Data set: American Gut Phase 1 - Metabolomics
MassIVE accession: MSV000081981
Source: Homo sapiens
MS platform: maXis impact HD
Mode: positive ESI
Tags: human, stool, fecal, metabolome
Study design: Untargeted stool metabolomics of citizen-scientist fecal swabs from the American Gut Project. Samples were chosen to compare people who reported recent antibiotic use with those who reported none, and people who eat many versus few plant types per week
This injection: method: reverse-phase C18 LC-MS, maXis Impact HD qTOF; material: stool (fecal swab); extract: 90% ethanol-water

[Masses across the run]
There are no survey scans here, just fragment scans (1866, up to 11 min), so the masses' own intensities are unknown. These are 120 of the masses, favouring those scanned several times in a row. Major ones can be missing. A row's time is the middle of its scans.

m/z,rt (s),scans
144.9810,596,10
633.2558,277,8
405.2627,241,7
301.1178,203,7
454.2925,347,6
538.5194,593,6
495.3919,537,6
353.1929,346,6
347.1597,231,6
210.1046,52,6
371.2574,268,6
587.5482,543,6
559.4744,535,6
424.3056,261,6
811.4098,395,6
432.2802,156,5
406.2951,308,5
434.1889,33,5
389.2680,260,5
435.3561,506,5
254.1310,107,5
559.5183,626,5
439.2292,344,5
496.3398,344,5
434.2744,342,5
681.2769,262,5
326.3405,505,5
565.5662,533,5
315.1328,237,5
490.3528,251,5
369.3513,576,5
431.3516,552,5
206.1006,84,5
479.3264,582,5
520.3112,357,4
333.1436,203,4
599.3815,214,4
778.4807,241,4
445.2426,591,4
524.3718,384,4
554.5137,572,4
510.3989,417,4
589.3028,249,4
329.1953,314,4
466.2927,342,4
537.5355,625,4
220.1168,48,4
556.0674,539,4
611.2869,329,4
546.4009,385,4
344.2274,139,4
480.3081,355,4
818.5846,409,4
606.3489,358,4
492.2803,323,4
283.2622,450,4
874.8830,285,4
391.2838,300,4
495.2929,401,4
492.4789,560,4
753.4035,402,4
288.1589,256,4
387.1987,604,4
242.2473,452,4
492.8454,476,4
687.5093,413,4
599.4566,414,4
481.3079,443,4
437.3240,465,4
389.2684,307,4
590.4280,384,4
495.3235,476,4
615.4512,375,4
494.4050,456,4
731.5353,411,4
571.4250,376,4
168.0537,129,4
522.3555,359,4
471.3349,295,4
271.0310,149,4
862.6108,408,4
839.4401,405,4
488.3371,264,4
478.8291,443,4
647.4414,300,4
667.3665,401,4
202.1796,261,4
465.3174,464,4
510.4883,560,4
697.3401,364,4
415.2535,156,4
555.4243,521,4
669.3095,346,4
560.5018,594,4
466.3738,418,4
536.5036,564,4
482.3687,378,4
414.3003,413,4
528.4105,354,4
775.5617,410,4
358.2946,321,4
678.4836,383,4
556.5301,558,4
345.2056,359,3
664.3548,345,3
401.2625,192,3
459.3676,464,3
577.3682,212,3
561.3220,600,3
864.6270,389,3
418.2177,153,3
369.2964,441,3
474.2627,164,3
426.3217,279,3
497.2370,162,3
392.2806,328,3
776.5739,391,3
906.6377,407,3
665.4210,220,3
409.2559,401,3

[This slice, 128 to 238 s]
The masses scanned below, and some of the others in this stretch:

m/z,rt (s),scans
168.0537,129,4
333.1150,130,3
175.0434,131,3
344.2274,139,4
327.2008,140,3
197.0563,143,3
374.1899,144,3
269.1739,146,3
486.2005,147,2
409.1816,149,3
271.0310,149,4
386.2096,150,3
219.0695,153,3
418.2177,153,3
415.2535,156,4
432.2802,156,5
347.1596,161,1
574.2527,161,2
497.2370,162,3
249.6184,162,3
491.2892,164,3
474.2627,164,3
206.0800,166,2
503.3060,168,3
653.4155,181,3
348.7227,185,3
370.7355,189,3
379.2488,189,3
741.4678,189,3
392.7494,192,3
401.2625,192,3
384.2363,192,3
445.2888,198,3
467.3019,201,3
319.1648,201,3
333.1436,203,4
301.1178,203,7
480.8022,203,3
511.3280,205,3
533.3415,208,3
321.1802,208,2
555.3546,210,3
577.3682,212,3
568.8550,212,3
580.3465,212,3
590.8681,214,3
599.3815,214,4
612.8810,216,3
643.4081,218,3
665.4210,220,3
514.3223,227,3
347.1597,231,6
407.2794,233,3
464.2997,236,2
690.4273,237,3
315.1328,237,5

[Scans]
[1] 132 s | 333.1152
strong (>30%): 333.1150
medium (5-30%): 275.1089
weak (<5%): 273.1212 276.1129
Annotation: The ion is C12H22NaO9+.

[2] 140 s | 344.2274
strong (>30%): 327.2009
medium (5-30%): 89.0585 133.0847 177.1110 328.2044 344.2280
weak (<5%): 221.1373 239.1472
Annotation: Fragments: 327.2009 C14H31O8+, 177.1110 C8H17O4+, 133.0847 C6H13O3+. C14H30O8, seen as [M+NH4]+; assigned to heptaethylene glycol, OCCOCCOCCOCCOCCOCCOCCO.
Structure candidates for C14H30O8 [M+NH4]+, most likely first:
- heptaethylene glycol, OCCOCCOCCOCCOCCOCCOCCO, p=0.97
- none of these, p=0.03

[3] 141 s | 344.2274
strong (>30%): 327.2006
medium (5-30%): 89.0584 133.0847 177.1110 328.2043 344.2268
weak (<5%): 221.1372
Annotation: Assigned ions: 327.2006 C14H31O8+, 177.1110 C8H17O4+, 133.0847 C6H13O3+. C14H30O8, seen as [M+NH4]+; assigned to heptaethylene glycol, OCCOCCOCCOCCOCCOCCOCCO.
Structure candidates for C14H30O8 [M+NH4]+, most likely first:
- heptaethylene glycol, OCCOCCOCCOCCOCCOCCOCCO, p=0.97
- none of these, p=0.03

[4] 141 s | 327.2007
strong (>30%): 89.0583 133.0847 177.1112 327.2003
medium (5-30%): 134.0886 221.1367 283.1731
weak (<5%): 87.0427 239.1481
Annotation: Comes out with scan 2, and the two masses fit one molecule, C14H30O8, as [M+NH4]+ there and [M+H]+ here. Peaks explained: 177.1112 C8H17O4+, 133.0847 C6H13O3+. C14H30O8, seen as [M+H]+; assigned to heptaethylene glycol, OCCOCCOCCOCCOCCOCCOCCO.
Structure candidates for C14H30O8 [M+H]+, most likely first:
- heptaethylene glycol, OCCOCCOCCOCCOCCOCCOCCO, p=0.96
- none of these, p=0.04

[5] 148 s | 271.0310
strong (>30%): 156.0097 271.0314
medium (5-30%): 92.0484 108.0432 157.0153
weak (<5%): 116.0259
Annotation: Putatively sulfamethizole (C9H10N4O2S2, [M+H]+): Cc1nnc(NS(=O)(=O)c2ccc(N)cc2)s1

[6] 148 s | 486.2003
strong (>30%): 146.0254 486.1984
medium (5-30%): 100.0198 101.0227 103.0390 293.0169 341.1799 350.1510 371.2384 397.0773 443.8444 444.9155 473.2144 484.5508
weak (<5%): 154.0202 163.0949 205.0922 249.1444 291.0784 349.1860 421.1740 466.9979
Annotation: Small ions: 103.0390 C4H7O3+, 101.0227 C4H5O3+. No formula scored well. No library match.

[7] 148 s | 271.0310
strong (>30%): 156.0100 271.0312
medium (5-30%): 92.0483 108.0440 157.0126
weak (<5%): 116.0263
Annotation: Assigned product ions: 108.0440 C6H6NO+, 92.0483 C6H6N+. [M+H]+ of sulfamethizole (C9H10N4O2S2); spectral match. Cc1nnc(NS(=O)(=O)c2ccc(N)cc2)s1

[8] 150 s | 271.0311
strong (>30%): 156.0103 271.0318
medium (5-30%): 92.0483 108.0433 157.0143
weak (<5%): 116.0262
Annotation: Peaks explained: 156.0103 C6H6NO2S+, 108.0433 C6H6NO+. Putatively sulfamethizole (C9H10N4O2S2, [M+H]+): Cc1nnc(NS(=O)(=O)c2ccc(N)cc2)s1

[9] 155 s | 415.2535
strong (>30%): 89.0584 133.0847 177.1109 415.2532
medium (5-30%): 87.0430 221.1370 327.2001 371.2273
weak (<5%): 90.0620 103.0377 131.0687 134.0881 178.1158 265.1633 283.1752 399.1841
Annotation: Assigned product ions: 371.2273 C16H35O9+, 327.2001 C14H31O8+, 221.1370 C10H21O5+, 177.1109 C8H17O4+, 133.0847 C6H13O3+, 87.0430 C4H7O2+. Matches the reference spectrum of Nonaethylene glycol. Formula C18H38O10, ion [M+H]+, structure OCCOCCOCCOCCOCCOCCOCCOCCOCCO.

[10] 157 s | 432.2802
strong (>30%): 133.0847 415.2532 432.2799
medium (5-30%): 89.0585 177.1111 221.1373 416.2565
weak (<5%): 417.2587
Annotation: Comes out with scan 9, and the two masses fit one molecule, C18H38O10, as [M+H]+ there and [M+NH4]+ here. Mass differences fit NH3 to 415.2532. Fragment formulas: 415.2532 C18H39O10+, 221.1373 C10H21O5+, 177.1111 C8H17O4+, 133.0847 C6H13O3+. Likely Nonaethylene glycol, OCCOCCOCCOCCOCCOCCOCCOCCOCCO (C18H38O10, [M+NH4]+).
Structure candidates for C18H38O10 [M+NH4]+, most likely first:
- Nonaethylene glycol, OCCOCCOCCOCCOCCOCCOCCOCCOCCO, p=0.87
- none of these, p=0.13

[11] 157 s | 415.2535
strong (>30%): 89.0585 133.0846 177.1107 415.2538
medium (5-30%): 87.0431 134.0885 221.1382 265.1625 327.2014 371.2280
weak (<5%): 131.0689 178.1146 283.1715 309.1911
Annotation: Assigned product ions: 371.2280 C16H35O9+, 327.2014 C14H31O8+, 221.1382 C10H21O5+, 177.1107 C8H17O4+, 89.0585 C4H9O2+, 87.0431 C4H7O2+. [M+H]+, C18H38O10, C(COCCOCCOCCOCCOCCOCCO)OCCOCCO, Nonaethylene glycol [level 2]

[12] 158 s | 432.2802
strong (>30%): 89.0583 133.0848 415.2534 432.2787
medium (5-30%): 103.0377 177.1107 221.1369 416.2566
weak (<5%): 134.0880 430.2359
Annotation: Appears at about the same time as scan 9, and the two masses fit one molecule, C18H38O10, as [M+H]+ there and [M+NH4]+ here. Mass differences fit NH3 to 415.2534. Peaks explained: 415.2534 C18H39O10+, 221.1369 C10H21O5+, 177.1107 C8H17O4+, 133.0848 C6H13O3+. Likely Nonaethylene glycol, OCCOCCOCCOCCOCCOCCOCCOCCOCCO (C18H38O10, [M+NH4]+).
Structure candidates for C18H38O10 [M+NH4]+, most likely first:
- Nonaethylene glycol, OCCOCCOCCOCCOCCOCCOCCOCCOCCO, p=0.87
- none of these, p=0.13

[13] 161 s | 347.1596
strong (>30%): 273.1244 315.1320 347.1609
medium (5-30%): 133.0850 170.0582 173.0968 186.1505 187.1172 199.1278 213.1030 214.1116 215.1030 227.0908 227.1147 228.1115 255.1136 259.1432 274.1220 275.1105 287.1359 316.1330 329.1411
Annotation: Mass differences fit CH4O to 315.1320. No formula scored well. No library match.

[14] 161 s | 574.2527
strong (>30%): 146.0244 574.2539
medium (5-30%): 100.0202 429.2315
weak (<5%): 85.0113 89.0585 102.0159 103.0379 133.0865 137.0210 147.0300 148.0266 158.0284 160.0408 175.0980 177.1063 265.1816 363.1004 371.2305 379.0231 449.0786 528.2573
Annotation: Small ions: 133.0865 C6H13O3+, 103.0379 C4H7O3+. No formula scored well. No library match.

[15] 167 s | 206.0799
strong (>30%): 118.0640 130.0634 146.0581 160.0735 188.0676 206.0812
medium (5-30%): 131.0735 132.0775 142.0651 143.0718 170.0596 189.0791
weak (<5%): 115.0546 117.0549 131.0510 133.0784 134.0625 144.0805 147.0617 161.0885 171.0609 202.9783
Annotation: Assigned ions: 170.0596 C11H8NO+, 142.0651 C10H8N+, 118.0640 C8H8N+. Putatively Indolelactic acid (C11H11NO3, [M+H]+): O=C(O)C(O)Cc1c[nH]c2ccccc12

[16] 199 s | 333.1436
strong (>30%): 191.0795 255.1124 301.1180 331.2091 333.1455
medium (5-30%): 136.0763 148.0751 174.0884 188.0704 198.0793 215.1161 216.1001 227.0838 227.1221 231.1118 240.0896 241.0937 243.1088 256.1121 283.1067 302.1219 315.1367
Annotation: Assigned product ions: 301.1180 C16H17N2O4+, 255.1124 C15H15N2O2+. Ion C17H21N2O5+, likely [M+H]+ of C17H20N2O5; structure open.

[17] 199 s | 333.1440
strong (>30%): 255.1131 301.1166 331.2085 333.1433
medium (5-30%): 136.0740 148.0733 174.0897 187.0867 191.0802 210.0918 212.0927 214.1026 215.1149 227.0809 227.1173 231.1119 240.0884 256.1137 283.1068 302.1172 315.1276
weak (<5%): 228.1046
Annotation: Fragments: 301.1166 C16H17N2O4+, 255.1131 C15H15N2O2+, 227.0809 C13H11N2O2+, 191.0802 C10H11N2O2+. Ion C17H21N2O5+, likely [M+H]+ of C17H20N2O5; structure open.

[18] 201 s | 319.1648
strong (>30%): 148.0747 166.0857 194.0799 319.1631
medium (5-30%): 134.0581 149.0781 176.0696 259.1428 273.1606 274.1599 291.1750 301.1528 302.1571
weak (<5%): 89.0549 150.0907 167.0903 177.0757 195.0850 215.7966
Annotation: Peaks explained: 301.1528 C17H21N2O3+, 273.1606 C16H21N2O2+, 194.0799 C10H12NO3+, 176.0696 C10H10NO2+, 166.0857 C9H12NO2+, 148.0747 C9H10NO+. Ion C17H23N2O4+, likely [M+H]+ of C17H22N2O4; structure open.

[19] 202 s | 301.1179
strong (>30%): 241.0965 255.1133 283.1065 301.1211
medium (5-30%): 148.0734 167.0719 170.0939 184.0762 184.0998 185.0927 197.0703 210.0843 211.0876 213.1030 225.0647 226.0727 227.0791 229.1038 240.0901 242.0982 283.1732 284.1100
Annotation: Peaks explained: 283.1065 C16H15N2O3+, 255.1133 C15H15N2O2+, 241.0965 C14H13N2O2+. The ion is C16H17N2O4+.

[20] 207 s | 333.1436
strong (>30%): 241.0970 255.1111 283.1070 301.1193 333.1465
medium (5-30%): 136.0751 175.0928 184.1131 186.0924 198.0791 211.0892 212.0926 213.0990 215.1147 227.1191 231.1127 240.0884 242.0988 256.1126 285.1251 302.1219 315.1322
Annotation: Assigned ions: 301.1193 C16H17N2O4+, 283.1070 C16H15N2O3+. Ion C17H21N2O5+, likely [M+H]+ of C17H20N2O5; structure open.

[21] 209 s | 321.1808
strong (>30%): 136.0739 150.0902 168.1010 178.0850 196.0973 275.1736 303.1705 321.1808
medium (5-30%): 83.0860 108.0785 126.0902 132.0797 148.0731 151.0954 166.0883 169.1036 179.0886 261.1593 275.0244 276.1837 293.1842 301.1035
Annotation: Assigned product ions: 303.1705 C17H23N2O3+, 178.0850 C10H12NO2+, 168.1010 C9H14NO2+. Ion C17H25N2O4+, likely [M+H]+ of C17H24N2O4; structure open.

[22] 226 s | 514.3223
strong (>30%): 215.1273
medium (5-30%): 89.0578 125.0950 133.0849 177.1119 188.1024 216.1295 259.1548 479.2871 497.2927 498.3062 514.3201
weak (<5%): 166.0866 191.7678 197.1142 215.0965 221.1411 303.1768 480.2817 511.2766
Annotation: Assigned product ions: 497.2927 C23H45O11+, 479.2871 C23H43O10+, 215.1273 C11H19O4+, 133.0849 C6H13O3+. Ion C23H48NO11+, likely [M+NH4]+ of C23H44O11; structure open.
Structure candidates for C23H44O11 [M+NH4]+, most likely first:
- O=C(O)CCCCCCCC(=O)OCCOCCOCCOCCOCCOCCOCCO (in silico), p=0.20
- none of these, p=0.80

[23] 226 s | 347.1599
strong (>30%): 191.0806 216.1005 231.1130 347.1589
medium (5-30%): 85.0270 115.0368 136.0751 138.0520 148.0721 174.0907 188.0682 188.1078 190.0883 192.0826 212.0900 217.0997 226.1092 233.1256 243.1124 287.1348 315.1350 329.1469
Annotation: Fragment formulas: 329.1469 C18H21N2O4+, 231.1130 C13H15N2O2+, 216.1005 C13H14NO2+, 212.0900 C10H14NO4+, 191.0806 C10H11N2O2+, 174.0907 C11H12NO+. Ion formula probably C18H23N2O5+.

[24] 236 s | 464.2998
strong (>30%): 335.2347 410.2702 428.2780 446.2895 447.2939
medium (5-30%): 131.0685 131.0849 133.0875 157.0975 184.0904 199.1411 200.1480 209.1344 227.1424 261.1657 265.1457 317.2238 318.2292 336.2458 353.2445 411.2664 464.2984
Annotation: Assigned ions: 446.2895 C26H40NO5+, 428.2780 C26H38NO4+, 410.2702 C26H36NO3+, 335.2347 C24H31O+. Ion C26H42NO6+, likely [M+H]+ of C26H41NO6; structure open.
Structure candidates for C26H41NO6 [M+H]+, most likely first:
- 7-oxo-glycodeoxycholate, CC(CCC(=O)NCC(=O)O)C1CCC2C3C(=O)CC4CC(O)CCC4(C)C3CC(O)C12C, p=0.44
- none of these, p=0.56

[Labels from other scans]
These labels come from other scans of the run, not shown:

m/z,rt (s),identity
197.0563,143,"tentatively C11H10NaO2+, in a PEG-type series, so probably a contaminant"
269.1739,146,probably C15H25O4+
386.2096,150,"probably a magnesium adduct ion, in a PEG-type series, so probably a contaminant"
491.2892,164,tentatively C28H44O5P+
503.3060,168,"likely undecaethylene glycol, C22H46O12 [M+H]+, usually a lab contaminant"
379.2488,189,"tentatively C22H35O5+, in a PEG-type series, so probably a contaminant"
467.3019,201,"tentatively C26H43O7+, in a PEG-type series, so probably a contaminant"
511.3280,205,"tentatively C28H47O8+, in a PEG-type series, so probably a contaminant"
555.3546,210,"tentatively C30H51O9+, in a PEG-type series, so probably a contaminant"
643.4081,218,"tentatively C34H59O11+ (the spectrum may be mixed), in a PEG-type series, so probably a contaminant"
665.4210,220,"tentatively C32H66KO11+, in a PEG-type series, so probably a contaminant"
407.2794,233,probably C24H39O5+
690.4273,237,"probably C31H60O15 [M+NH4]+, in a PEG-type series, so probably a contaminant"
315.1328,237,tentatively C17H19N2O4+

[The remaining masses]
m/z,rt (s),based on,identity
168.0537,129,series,"probably a PEG-type polymer or detergent, one of a series with steps of C2H4O"
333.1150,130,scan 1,C12H22NaO9+
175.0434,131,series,"probably a PEG-type polymer or detergent, one of a series with steps of C2H4O"
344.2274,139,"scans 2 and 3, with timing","probably [M+NH4]+ of the molecule that gives 327.2008 (heptaethylene glycol), usually a lab contaminant"
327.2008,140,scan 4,"heptaethylene glycol, C14H30O8 [M+H]+, usually a lab contaminant"
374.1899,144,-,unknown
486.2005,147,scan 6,unknown
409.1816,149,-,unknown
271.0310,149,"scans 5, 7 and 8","putatively sulfamethizole, C9H10N4O2S2 [M+H]+, often an added standard"
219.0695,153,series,"probably a PEG-type polymer or detergent, one of a series with steps of C2H4O"
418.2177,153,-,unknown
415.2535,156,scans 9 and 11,"putatively Nonaethylene glycol, C18H38O10 [M+H]+, usually a lab contaminant"
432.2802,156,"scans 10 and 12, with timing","probably [M+NH4]+ of the molecule that gives 415.2535 (putatively Nonaethylene glycol), usually a lab contaminant"
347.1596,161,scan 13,unknown
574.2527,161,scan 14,unknown
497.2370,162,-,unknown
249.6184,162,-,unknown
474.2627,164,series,"probably a PEG-type polymer or detergent, one of a series with steps of C2H4O"
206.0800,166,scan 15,"putatively Indolelactic acid, C11H11NO3 [M+H]+"
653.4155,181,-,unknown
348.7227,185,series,"probably a PEG-type polymer or detergent, one of a series with steps of C2H4O"
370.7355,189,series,"probably a PEG-type polymer or detergent, one of a series with steps of C2H4O"
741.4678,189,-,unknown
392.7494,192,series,"probably a PEG-type polymer or detergent, one of a series with steps of C2H4O"
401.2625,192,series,"probably a PEG-type polymer or detergent, one of a series with steps of C2H4O"
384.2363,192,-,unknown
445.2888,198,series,"probably a PEG-type polymer or detergent, one of a series with steps of C2H4O"
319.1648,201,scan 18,probably C17H22N2O4 [M+H]+
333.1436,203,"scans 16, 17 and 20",probably C17H20N2O5 [M+H]+
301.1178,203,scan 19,C16H17N2O4+
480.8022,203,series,"probably a PEG-type polymer or detergent, one of a series with steps of C2H4O"
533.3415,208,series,"probably a PEG-type polymer or detergent, one of a series with steps of C2H4O"
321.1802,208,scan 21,probably C17H24N2O4 [M+H]+
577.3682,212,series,"probably a PEG-type polymer or detergent, one of a series with steps of C2H4O"
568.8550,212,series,"probably a PEG-type polymer or detergent, one of a series with steps of C2H4O"
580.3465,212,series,"probably a PEG-type polymer or detergent, one of a series with steps of C2H4O"
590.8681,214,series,"probably a PEG-type polymer or detergent, one of a series with steps of C2H4O"
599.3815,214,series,"probably a PEG-type polymer or detergent, one of a series with steps of C2H4O"
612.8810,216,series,"probably a PEG-type polymer or detergent, one of a series with steps of C2H4O"
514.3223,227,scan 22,probably C23H44O11 [M+NH4]+
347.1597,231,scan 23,tentatively C18H23N2O5+
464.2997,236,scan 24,"probably C26H41NO6 [M+H]+, in a PEG-type series, so probably a contaminant"

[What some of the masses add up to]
- At 140 s, 2 masses probably come from one molecule, heptaethylene glycol (C14H30O8), usually a lab contaminant: 327.2008 [M+H]+ and 344.2274 [M+NH4]+.
- At 156 s, 2 masses probably come from one molecule, putatively Nonaethylene glycol (C18H38O10), usually a lab contaminant: 415.2535 [M+H]+ and 432.2802 [M+NH4]+.